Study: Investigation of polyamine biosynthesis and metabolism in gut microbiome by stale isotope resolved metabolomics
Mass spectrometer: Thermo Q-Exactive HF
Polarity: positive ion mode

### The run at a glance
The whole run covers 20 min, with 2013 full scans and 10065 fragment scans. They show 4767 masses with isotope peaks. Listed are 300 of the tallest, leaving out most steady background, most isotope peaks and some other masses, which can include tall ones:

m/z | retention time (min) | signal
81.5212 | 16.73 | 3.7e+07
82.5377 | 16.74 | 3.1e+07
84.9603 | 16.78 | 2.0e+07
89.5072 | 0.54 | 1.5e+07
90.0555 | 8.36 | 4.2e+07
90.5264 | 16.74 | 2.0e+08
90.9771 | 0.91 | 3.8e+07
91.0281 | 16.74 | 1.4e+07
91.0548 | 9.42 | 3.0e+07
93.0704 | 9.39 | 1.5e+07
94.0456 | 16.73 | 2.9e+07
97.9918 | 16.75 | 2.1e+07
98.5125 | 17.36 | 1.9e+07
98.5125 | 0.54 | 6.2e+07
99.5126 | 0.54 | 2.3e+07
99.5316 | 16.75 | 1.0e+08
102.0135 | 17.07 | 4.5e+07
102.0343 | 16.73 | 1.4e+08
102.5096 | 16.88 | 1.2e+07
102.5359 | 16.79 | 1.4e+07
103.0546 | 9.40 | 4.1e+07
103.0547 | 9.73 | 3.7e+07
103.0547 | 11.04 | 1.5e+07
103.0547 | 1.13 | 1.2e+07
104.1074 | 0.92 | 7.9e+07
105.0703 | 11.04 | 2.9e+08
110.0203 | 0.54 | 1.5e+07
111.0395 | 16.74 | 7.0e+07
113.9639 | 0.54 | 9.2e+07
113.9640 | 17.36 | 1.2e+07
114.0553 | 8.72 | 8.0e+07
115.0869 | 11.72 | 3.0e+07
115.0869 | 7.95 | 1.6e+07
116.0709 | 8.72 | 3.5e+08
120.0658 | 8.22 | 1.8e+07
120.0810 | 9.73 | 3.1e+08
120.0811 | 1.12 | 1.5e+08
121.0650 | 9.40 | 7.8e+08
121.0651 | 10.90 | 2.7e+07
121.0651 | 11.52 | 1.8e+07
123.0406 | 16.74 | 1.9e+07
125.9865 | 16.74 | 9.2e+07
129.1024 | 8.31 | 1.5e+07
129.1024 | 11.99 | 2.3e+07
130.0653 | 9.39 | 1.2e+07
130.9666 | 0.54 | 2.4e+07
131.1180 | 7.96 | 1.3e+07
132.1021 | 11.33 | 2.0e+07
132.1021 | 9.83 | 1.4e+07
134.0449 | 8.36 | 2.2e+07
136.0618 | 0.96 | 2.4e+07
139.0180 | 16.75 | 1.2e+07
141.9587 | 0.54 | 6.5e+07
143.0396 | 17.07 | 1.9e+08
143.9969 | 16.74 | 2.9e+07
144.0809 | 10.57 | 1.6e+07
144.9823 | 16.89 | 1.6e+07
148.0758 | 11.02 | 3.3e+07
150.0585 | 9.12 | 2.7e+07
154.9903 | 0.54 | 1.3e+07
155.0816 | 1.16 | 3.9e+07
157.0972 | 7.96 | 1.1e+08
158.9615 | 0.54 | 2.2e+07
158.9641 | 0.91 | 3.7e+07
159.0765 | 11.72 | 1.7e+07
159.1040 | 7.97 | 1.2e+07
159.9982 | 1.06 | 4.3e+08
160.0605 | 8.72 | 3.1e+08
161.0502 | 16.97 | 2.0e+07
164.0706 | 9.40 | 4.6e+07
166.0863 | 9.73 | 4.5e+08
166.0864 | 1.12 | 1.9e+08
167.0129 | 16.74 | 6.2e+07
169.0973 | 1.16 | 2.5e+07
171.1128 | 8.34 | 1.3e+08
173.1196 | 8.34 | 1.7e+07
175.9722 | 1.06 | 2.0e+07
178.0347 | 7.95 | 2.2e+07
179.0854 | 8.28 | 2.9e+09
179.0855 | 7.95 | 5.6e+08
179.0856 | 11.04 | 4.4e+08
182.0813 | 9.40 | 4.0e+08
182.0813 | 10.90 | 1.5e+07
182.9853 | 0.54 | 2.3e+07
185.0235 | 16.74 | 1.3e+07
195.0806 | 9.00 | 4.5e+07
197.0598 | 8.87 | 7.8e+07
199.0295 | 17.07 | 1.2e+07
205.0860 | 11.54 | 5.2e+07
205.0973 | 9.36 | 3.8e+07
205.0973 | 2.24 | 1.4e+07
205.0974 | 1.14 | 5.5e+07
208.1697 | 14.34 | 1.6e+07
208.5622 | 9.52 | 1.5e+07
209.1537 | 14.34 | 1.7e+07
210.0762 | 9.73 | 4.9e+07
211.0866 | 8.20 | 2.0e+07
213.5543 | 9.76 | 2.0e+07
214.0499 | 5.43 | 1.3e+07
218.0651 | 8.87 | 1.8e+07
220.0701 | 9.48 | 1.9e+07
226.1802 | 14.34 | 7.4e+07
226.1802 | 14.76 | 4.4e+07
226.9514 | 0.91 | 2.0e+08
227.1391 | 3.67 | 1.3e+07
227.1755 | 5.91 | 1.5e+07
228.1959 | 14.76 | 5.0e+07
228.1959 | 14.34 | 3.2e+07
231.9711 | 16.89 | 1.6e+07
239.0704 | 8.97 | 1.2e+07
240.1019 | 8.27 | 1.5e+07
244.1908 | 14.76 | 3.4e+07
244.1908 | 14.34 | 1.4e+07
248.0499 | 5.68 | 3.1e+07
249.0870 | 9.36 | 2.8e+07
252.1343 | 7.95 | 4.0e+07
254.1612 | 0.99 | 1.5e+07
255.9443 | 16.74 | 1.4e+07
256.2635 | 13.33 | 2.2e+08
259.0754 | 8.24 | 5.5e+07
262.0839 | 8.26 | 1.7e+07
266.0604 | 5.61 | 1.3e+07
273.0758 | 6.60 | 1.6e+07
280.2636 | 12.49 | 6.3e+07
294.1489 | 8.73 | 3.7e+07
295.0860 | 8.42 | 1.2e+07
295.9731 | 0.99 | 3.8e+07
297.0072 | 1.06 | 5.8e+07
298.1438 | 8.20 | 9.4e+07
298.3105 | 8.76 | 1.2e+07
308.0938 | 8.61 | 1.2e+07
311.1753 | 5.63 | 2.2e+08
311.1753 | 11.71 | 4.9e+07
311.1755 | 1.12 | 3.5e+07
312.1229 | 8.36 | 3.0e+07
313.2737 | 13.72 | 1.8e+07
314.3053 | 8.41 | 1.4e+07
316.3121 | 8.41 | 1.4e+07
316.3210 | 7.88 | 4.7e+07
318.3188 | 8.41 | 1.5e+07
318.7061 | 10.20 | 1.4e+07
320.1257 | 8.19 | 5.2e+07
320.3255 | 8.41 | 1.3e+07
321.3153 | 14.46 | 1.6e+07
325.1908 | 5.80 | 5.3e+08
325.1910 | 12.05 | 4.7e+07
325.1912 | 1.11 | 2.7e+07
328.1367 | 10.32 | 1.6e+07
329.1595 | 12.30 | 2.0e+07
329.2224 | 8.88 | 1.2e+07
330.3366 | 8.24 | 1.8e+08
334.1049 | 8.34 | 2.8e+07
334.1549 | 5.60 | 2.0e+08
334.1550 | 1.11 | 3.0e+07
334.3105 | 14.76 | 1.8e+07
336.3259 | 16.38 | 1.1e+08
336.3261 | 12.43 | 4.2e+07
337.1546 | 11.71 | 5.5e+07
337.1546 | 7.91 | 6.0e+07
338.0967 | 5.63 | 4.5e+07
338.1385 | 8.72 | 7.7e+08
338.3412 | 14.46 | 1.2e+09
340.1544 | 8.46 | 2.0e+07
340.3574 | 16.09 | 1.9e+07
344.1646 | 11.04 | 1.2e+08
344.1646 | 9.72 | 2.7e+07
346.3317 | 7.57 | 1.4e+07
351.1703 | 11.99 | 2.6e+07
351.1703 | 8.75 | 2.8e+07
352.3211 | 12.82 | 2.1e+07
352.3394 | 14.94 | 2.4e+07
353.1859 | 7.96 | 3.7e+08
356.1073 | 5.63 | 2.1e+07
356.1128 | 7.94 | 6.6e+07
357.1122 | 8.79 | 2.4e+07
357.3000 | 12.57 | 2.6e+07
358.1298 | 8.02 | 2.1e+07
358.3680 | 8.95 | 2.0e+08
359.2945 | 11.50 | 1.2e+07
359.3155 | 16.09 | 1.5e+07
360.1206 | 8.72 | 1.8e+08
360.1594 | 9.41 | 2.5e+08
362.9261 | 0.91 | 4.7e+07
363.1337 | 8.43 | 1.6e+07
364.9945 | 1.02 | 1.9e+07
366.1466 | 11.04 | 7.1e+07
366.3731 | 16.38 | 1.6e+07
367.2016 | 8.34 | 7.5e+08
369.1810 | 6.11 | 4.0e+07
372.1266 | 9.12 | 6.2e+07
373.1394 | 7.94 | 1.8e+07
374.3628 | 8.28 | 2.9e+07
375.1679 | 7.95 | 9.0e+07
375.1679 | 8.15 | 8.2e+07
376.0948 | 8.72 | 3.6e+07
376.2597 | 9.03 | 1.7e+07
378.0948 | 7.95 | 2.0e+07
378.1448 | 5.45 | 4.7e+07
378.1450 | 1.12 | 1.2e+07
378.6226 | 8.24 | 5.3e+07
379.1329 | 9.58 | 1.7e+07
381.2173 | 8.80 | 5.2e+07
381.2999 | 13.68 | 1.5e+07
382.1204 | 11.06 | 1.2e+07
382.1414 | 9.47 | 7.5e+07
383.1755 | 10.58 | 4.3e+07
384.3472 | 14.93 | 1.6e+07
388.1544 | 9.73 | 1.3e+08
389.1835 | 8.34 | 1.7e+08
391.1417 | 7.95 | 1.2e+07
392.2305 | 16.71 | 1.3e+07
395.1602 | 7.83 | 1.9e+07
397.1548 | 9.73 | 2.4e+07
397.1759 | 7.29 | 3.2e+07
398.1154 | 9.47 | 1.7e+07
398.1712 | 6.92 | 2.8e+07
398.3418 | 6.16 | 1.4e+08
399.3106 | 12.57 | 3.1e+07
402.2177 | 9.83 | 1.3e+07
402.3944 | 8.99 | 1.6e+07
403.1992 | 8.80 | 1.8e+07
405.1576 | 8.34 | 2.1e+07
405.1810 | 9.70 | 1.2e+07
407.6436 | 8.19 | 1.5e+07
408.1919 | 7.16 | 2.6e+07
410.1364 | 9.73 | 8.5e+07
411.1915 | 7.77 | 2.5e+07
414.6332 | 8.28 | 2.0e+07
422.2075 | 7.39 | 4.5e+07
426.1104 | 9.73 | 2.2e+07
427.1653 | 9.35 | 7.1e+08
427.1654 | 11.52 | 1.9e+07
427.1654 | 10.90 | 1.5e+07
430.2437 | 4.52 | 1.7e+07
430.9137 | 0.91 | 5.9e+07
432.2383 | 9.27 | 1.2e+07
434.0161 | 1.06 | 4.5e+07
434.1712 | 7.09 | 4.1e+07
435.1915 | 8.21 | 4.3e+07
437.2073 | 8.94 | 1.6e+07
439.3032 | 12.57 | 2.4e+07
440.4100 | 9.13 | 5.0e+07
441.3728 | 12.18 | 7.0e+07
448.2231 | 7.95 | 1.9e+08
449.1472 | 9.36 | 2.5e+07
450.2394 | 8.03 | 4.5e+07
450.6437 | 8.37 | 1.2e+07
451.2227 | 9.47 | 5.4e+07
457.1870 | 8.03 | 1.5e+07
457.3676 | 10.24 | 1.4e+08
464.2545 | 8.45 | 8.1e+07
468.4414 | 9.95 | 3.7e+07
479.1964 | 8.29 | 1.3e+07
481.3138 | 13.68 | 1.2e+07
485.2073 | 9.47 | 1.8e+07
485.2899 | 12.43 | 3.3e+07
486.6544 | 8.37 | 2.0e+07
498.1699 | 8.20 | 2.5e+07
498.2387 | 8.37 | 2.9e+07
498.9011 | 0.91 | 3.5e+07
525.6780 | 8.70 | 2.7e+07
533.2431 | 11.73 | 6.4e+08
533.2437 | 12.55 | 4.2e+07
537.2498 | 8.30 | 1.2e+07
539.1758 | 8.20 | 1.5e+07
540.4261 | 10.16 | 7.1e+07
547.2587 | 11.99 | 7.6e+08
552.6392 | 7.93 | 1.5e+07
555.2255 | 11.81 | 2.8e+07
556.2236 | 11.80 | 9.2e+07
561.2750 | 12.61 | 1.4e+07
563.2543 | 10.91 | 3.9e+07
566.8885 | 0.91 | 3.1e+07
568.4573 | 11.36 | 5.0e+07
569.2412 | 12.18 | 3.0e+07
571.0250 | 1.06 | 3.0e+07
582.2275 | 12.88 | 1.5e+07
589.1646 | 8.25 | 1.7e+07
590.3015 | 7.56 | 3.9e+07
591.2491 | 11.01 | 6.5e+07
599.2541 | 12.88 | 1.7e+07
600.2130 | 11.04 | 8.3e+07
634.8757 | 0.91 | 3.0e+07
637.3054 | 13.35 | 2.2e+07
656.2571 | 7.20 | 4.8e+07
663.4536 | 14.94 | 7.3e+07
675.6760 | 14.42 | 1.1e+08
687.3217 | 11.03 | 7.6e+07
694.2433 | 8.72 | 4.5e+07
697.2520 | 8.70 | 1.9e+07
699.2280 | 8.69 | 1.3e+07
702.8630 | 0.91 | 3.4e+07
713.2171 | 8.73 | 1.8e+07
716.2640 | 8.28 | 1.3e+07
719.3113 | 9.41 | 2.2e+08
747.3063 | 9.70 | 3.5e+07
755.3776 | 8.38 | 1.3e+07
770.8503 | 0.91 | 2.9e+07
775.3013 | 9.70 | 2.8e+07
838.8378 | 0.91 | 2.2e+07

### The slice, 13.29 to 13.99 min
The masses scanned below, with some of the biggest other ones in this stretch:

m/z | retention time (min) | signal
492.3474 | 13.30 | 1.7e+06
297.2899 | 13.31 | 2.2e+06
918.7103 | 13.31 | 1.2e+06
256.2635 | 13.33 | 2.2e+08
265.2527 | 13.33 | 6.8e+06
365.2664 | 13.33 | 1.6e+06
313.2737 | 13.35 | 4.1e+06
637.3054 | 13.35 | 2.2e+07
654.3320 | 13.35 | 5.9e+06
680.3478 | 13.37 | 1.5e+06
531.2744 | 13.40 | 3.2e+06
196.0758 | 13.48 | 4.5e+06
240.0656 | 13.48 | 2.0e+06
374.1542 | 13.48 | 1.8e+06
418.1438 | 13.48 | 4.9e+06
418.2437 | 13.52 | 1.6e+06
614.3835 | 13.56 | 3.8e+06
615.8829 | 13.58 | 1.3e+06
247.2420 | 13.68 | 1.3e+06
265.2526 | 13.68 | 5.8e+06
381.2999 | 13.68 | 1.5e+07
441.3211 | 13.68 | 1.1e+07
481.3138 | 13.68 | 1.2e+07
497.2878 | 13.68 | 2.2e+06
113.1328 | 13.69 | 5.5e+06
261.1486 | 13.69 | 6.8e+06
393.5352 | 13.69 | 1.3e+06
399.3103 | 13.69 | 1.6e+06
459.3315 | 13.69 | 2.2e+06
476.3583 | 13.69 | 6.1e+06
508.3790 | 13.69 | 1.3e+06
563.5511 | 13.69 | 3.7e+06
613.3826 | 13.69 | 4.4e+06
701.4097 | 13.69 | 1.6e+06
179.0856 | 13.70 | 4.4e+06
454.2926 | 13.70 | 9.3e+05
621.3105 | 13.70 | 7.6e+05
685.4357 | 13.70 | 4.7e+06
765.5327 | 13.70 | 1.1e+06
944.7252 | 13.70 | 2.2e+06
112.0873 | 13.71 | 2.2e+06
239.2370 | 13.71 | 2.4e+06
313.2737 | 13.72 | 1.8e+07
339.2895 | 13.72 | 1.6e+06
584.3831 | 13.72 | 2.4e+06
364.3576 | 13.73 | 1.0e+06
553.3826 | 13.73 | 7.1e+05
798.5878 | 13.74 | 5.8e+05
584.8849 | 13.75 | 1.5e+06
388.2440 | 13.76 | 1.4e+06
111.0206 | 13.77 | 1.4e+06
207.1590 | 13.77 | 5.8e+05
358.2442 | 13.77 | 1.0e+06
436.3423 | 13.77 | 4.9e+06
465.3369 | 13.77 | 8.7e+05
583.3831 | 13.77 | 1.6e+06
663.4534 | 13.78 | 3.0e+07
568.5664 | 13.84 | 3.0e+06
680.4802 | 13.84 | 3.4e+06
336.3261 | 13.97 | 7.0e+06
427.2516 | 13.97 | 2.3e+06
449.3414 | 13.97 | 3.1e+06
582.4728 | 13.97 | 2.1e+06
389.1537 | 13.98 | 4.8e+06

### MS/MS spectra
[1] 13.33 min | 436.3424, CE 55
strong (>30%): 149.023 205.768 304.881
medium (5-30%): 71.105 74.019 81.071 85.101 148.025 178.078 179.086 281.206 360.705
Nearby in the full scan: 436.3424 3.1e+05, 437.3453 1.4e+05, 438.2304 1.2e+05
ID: Best ion formula, uncertain: C26H46NO4+. Confidence 0.82. Likely class: Benzene and substituted derivatives.
Fragment ions:
81.071 = C6H9+
85.101 = C6H13+
149.023 = C8H5O3+
178.078 = C14H10+•
179.086 = C14H11+
Ranked candidates for C26H42O4 [M+NH4]+:
Dinonyl phthalate, CCCCCCCCCOC(=O)c1ccccc1C(=O)OCCCCCCCCC, p=0.13
Octyl decyl phthalate, CCCCCCCCCCOC(=O)c1ccccc1C(=O)OCCCCCCCC, p=0.06
2-(16-methylheptadecan-5-yloxycarbonyl)benzoic acid, CCCCC(CCCCCCCCCCC(C)C)OC(=O)c1ccccc1C(=O)O, p=0.04
bis(2-ethylheptyl) benzene-1,2-dicarboxylate, CCCCCC(CC)COC(=O)c1ccccc1C(=O)OCC(CC)CCCCC, p=0.04
2-(2-methylheptadecan-8-yloxycarbonyl)benzoic acid, CCCCCCCCCC(CCCCCC(C)C)OC(=O)c1ccccc1C(=O)O, p=0.04
something else, p=0.69

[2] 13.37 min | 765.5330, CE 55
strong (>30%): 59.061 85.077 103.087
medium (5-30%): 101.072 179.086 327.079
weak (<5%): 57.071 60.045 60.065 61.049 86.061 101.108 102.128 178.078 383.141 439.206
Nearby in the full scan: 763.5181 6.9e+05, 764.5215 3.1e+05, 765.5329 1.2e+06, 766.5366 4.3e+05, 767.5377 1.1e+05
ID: Small ions: 103.087 C4H11N2O+, 101.072 C4H9N2O+, 85.077 C4H9N2+. No formula scored well. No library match.

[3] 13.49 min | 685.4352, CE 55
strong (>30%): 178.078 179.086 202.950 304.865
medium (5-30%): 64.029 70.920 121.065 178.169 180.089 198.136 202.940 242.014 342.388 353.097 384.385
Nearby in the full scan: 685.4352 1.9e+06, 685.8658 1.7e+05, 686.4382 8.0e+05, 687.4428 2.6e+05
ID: Ion C42H63NaO4P+, likely [M+Na]+ of C42H63O4P; structure open. Confidence 0.91. Likely class: Organic phosphoric acids and derivatives. This ion alone may not settle the call.
Fragment ions:
121.065 = C8H9O+
178.078 = C14H10+•
179.086 = C14H11+

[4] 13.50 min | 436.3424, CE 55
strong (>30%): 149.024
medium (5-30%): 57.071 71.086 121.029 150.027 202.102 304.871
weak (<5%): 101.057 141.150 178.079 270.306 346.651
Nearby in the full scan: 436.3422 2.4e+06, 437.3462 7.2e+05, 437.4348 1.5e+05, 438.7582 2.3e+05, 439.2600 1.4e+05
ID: Best ion formula, uncertain: C26H46NO4+. This scan alone may not settle the call. Confidence 0.88.
Fragment ions:
57.071 = C4H9+
71.086 = C5H11+
121.029 = C7H5O2+
149.024 = C8H5O3+
Ranked candidates for C26H42O4 [M+NH4]+:
Dinonyl phthalate, CCCCCCCCCOC(=O)c1ccccc1C(=O)OCCCCCCCCC, p=0.11
Octyl decyl phthalate, CCCCCCCCCCOC(=O)c1ccccc1C(=O)OCCCCCCCC, p=0.05
bis(2-ethylheptyl) benzene-1,2-dicarboxylate, CCCCCC(CC)COC(=O)c1ccccc1C(=O)OCC(CC)CCCCC, p=0.04
2-(2-methylheptadecan-9-yloxycarbonyl)benzoic acid, CCCCCCCCC(CCCCCCC(C)C)OC(=O)c1ccccc1C(=O)O, p=0.03
2-(5-ethyl-14-methylpentadecan-7-yl)oxycarbonylbenzoic acid, CCCCC(CC)CC(CCCCCCC(C)C)OC(=O)c1ccccc1C(=O)O, p=0.03
something else, p=0.74

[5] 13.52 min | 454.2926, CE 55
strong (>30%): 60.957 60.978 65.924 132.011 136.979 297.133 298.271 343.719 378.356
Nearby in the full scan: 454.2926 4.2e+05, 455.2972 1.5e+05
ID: Best ion formula, uncertain: C21H45NO7P+. Some main peaks are unassigned, so the spectrum may be mixed.

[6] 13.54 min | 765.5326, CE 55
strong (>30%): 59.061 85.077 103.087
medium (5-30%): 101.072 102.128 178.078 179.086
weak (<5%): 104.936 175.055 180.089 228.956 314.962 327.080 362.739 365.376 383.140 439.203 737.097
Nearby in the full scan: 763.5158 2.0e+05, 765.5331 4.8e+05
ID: Small ions: 103.087 C4H11N2O+, 102.128 C6H16N+, 101.072 C4H9N2O+, 85.077 C4H9N2+. No formula scored well. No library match.

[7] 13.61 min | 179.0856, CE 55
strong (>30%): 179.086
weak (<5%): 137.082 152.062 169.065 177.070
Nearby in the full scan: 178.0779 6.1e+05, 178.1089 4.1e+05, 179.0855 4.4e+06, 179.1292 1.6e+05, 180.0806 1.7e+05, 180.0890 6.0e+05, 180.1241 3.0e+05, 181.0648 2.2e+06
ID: The ion is C14H11+. May be an in-source fragment.

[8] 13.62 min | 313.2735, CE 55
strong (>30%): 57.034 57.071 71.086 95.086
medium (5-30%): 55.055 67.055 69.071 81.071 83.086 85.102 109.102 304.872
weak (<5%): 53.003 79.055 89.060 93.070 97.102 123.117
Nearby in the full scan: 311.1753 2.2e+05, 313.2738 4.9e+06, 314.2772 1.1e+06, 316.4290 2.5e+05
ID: A weak lead: MG 16:0, C19H38O4, [M+H-H2O]+. Confidence 0.67.
Fragment ions:
55.055 = C4H7+
57.034 = C3H5O+
57.071 = C4H9+
67.055 = C5H7+
69.071 = C5H9+
71.086 = C5H11+
81.071 = C6H9+
83.086 = C6H11+
85.102 = C6H13+
95.086 = C7H11+
97.102 = C7H13+
109.102 = C8H13+

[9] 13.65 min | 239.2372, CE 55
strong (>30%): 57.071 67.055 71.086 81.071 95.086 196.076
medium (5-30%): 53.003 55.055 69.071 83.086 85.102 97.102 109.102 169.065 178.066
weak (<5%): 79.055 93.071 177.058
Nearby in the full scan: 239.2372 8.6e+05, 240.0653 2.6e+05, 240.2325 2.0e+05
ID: The ion is C16H31O+. Confidence 1.00. Likely class: Fatty Acyls.
Fragment ions:
55.055 = C4H7+
57.071 = C4H9+
67.055 = C5H7+
69.071 = C5H9+
71.086 = C5H11+
79.055 = C6H7+
81.071 = C6H9+
83.086 = C6H11+
85.102 = C6H13+
95.086 = C7H11+
97.102 = C7H13+
109.102 = C8H13+

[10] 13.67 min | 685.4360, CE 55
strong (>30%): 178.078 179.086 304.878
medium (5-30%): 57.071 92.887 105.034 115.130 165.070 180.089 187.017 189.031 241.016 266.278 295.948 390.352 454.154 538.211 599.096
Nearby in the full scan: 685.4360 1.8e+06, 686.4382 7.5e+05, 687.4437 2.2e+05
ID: Ion C42H63NaO4P+, likely [M+Na]+ of C42H63O4P; structure open. Confidence 0.91. Likely class: Organic phosphoric acids and derivatives. This ion alone may not settle the call.
Fragment ions:
57.071 = C4H9+
105.034 = C7H5O+
165.070 = C13H9+
178.078 = C14H10+•
179.086 = C14H11+

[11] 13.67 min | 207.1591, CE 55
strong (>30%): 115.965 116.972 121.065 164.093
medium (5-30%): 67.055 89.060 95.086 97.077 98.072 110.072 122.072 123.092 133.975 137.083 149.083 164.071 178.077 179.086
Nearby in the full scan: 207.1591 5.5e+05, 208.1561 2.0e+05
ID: Small ions: 149.083 C7H9N4+, 137.083 C6H9N4+, 123.092 C7H11N2+, 122.072 C6H8N3+, 110.072 C5H8N3+, 98.072 C4H8N3+, 97.077 C5H9N2+, 89.060 C4H9O2+. Commonly read as 110.072 (histidine immonium), 89.060 (polyethylene glycol unit), though other structures fit. No formula scored well. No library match.

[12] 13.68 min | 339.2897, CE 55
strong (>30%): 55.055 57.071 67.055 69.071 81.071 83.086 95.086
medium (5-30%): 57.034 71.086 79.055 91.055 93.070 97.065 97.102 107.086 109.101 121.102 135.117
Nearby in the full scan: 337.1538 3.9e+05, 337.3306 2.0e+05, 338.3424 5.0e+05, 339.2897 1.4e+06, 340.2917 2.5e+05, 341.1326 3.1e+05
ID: Ion C21H39O3+, likely [M+H-H2O]+ of C21H40O4; structure open. Confidence 0.97.
Fragment ions:
55.055 = C4H7+
57.034 = C3H5O+
57.071 = C4H9+
67.055 = C5H7+
69.071 = C5H9+
71.086 = C5H11+
79.055 = C6H7+
81.071 = C6H9+
83.086 = C6H11+
91.055 = C7H7+
93.070 = C7H9+
95.086 = C7H11+
97.065 = C6H9O+
97.102 = C7H13+
107.086 = C8H11+
109.101 = C8H13+
121.102 = C9H13+
135.117 = C10H15+

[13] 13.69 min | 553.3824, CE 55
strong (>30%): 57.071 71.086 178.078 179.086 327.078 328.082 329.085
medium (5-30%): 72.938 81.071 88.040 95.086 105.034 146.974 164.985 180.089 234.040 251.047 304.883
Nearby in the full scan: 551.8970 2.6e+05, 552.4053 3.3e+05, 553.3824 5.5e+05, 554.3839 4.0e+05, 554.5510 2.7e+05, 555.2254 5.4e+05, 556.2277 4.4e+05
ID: Small ions: 95.086 C7H11+, 88.040 C3H6NO2+, 81.071 C6H9+, 71.086 C5H11+. No formula scored well. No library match.

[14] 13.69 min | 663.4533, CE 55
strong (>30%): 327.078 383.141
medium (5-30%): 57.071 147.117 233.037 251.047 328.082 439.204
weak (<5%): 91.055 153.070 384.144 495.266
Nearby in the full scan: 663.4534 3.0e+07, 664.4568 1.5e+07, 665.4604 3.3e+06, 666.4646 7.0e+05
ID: Ion C42H64O4P+, likely [M+H]+ of C42H63O4P; structure open.

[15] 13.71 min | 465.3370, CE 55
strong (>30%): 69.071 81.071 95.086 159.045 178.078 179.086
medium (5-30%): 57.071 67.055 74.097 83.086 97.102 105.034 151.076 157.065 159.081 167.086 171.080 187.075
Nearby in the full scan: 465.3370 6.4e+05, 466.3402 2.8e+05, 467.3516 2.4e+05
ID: Small ions: 159.081 C11H11O+, 157.065 C11H9O+, 97.102 C7H13+, 95.086 C7H11+, 83.086 C6H11+, 81.071 C6H9+, 74.097 C4H12N+, 69.071 C5H9+, 67.055 C5H7+. No formula scored well. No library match.

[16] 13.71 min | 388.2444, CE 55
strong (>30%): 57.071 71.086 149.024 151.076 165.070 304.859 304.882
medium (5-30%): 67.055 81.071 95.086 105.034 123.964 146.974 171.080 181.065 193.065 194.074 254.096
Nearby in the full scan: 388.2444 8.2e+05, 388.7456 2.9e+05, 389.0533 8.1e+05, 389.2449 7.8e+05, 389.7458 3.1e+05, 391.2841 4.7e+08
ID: Small ions: 149.024 C8H5O3+, 95.086 C7H11+, 81.071 C6H9+, 71.086 C5H11+. Commonly read as 149.024 (phthalate), though other structures fit. No formula scored well. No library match.

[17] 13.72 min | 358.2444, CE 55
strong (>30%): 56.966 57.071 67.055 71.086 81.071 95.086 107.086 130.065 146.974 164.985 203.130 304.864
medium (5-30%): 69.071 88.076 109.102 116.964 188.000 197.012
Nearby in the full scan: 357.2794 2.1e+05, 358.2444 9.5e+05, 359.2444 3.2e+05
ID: Small ions: 130.065 C9H8N+, 109.102 C8H13+, 107.086 C8H11+, 95.086 C7H11+, 88.076 C4H10NO+, 81.071 C6H9+, 69.071 C5H9+. Commonly read as 130.065 (indole methylene), though other structures fit. No formula scored well. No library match.

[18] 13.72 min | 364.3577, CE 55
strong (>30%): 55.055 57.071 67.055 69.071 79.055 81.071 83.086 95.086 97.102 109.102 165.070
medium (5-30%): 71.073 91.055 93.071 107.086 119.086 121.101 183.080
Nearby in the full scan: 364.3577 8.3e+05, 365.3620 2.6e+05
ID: The ion is C24H46NO+. Confidence 1.00.
Fragment ions:
55.055 = C4H7+
57.071 = C4H9+
67.055 = C5H7+
69.071 = C5H9+
79.055 = C6H7+
81.071 = C6H9+
83.086 = C6H11+
91.055 = C7H7+
93.071 = C7H9+
95.086 = C7H11+
97.102 = C7H13+
107.086 = C8H11+
109.102 = C8H13+
119.086 = C9H11+
121.101 = C9H13+

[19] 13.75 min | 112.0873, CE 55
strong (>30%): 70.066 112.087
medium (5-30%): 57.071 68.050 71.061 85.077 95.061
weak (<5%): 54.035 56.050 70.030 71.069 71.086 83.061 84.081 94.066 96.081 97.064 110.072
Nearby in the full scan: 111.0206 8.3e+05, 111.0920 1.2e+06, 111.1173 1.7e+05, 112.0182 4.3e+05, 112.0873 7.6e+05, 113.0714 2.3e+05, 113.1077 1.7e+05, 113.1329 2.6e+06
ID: Ion C5H10N3+, likely [M+H]+ of C5H9N3; structure open. Confidence 0.98.
Fragment ions:
54.035 = C3H4N+
56.050 = C3H6N+
57.071 = C4H9+
68.050 = C4H6N+
70.066 = C4H8N+
71.061 = C3H7N2+
83.061 = C4H7N2+
85.077 = C4H9N2+
95.061 = C5H7N2+
112.087 = precursor

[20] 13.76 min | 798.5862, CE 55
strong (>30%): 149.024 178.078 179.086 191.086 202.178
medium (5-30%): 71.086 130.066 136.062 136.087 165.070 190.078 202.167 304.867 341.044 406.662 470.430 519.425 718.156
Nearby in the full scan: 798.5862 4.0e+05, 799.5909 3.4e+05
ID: Small ions: 149.024 C8H5O3+, 136.087 C7H10N3+, 136.062 C5H6N5+, 130.066 C9H8N+, 71.086 C5H11+. Commonly read as 149.024 (phthalate), though other structures fit. No formula scored well. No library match.

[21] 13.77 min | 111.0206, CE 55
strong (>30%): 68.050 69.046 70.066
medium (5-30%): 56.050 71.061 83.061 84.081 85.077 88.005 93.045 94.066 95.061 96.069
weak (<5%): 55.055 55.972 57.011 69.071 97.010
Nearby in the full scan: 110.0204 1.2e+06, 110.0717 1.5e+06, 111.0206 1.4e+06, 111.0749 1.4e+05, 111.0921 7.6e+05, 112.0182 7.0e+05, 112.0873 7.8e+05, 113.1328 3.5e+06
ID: No formula scored well. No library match.

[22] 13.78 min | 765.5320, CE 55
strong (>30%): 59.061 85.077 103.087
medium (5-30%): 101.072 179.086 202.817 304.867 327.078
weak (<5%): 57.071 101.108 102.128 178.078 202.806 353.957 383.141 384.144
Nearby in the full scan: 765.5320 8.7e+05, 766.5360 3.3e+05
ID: Small ions: 103.087 C4H11N2O+, 101.072 C4H9N2O+, 85.077 C4H9N2+. No formula scored well. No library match.

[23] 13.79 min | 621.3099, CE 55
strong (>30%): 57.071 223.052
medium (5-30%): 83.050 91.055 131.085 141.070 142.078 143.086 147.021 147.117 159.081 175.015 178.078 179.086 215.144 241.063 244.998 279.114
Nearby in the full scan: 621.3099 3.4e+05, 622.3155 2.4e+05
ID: Tentatively CC(C)(C)c1ccc(OP2OCC3(CO2)COP(=O)(Oc2ccc(C(C)(C)C)cc2C(C)(C)C)OC3)c(C(C)(C)C)c1 or a related isomer (C33H50O7P2, [M+H]+). Confidence 0.50.
Fragment ions:
57.071 = C4H9+
83.050 = C5H7O+
91.055 = C7H7+
131.085 = C10H11+
141.070 = C11H9+
143.086 = C11H11+
147.021 = C5H8O3P+
147.117 = C11H15+
159.081 = C11H11O+
175.015 = C6H8O4P+
179.086 = C14H11+
215.144 = C15H19O+
223.052 = C11H12O3P+
241.063 = C11H14O4P+
244.998 = C5H11O7P2+
Ranked candidates for C33H50O7P2 [M+H]+:
CC(C)(C)c1ccc(OP2OCC3(CO2)COP(=O)(Oc2ccc(C(C)(C)C)cc2C(C)(C)C)OC3)c(C(C)(C)C)c1, p=0.17
CC(C)(C)c1ccc(OP2(=O)OCC3(CO2)COP(=O)(c2ccc(C(C)(C)C)cc2C(C)(C)C)OC3)c(C(C)(C)C)c1 (in silico), p=0.03
something else, p=0.80

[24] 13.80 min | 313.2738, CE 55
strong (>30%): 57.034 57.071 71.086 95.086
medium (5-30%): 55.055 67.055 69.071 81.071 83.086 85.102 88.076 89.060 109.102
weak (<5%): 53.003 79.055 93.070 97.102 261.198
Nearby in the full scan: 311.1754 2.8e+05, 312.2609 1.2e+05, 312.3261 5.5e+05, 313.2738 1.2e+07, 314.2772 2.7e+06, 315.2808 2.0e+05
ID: A weak lead: MG 16:0, C19H38O4, [M+H-H2O]+. Confidence 0.67.
Fragment ions:
55.055 = C4H7+
57.034 = C3H5O+
57.071 = C4H9+
67.055 = C5H7+
69.071 = C5H9+
71.086 = C5H11+
81.071 = C6H9+
83.086 = C6H11+
85.102 = C6H13+
95.086 = C7H11+
109.102 = C8H13+

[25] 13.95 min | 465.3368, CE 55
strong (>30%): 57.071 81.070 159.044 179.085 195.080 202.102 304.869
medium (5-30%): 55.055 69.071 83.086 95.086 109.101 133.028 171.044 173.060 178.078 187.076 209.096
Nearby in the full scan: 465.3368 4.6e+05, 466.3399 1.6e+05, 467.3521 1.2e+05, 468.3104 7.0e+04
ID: Small ions: 109.101 C8H13+, 95.086 C7H11+, 83.086 C6H11+, 81.070 C6H9+. No formula scored well. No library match.

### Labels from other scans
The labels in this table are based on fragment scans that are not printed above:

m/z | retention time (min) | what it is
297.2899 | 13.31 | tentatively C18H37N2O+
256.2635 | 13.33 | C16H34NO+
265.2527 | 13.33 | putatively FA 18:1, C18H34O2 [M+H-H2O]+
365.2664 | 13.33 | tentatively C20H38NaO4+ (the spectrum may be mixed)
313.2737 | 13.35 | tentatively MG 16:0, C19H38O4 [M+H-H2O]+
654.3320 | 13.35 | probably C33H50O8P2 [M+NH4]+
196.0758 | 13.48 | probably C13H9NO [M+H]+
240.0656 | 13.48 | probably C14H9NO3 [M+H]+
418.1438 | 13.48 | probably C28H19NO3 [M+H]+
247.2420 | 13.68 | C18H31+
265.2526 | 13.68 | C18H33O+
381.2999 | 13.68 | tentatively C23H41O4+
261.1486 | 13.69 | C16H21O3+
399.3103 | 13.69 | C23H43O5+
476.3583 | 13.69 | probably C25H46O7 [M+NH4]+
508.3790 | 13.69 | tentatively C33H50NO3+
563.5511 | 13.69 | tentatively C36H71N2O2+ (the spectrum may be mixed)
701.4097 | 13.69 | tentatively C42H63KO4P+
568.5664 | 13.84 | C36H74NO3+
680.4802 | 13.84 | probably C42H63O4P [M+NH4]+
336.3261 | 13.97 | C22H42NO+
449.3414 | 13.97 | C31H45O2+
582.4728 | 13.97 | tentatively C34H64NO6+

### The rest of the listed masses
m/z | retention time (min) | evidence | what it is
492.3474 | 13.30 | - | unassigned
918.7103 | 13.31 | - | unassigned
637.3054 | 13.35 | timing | probably [M+H]+ of the molecule that gives 654.3320 (C33H50O8P2)
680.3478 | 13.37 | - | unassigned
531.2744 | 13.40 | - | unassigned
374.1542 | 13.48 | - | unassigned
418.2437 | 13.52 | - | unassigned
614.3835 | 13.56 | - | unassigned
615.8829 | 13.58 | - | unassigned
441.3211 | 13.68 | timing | probably [M+H-H2O]+ of the molecule that gives 476.3583 (C25H46O7)
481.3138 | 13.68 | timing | probably [M+Na]+ of the molecule that gives 476.3583 (C25H46O7)
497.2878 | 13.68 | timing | probably [M+K]+ of the molecule that gives 476.3583 (C25H46O7)
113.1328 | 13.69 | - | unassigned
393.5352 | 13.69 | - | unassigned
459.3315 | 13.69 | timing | probably [M+H]+ of the molecule that gives 476.3583 (C25H46O7)
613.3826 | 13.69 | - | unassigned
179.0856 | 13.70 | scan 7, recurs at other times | probably C14H11+ (perhaps background, or a peak's tail)
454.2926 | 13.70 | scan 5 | tentatively C21H45NO7P+ (the spectrum may be mixed)
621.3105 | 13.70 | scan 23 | tentatively CC(C)(C)c1ccc(OP2OCC3(CO2)COP(=O)(Oc2ccc(C(C)(C)C)cc2C(C)(C)C)OC3)c(C(C)(C)C)c1 or an isomer, C33H50O7P2 [M+H]+, usually a lab contaminant
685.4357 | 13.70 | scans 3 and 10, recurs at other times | probably C42H63O4P [M+Na]+ (perhaps background, or a peak's tail)
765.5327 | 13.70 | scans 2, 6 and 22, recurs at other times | unassigned (perhaps background, or a peak's tail)
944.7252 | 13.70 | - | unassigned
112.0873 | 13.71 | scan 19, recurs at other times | probably C5H9N3 [M+H]+ (perhaps background, or a peak's tail)
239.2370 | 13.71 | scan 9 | C16H31O+
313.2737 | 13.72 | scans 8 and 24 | tentatively MG 16:0, C19H38O4 [M+H-H2O]+
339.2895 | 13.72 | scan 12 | probably C21H40O4 [M+H-H2O]+
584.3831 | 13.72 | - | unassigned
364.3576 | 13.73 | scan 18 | C24H46NO+
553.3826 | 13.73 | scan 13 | unassigned
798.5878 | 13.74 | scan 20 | unassigned
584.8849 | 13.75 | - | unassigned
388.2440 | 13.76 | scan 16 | unassigned
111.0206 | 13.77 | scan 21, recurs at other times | unassigned (perhaps background, or a peak's tail)
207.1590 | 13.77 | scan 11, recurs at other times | unassigned (perhaps background, or a peak's tail)
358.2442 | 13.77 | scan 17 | unassigned
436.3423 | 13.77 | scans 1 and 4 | tentatively C26H46NO4+
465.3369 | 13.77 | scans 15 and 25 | unassigned
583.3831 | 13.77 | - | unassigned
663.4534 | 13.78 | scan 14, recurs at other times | probably C42H63O4P [M+H]+ (perhaps background, or a peak's tail)
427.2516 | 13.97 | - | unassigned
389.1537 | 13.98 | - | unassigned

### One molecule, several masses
- At 13.35 min, 2 masses probably come from one molecule, C33H50O8P2: 654.3320 [M+NH4]+ and 637.3054 [M+H]+.
- At 13.69 min, 5 masses probably come from one molecule, C25H46O7: 476.3583 [M+NH4]+, 459.3315 [M+H]+, 481.3138 [M+Na]+, 497.2878 [M+K]+ and 441.3211 [M+H-H2O]+.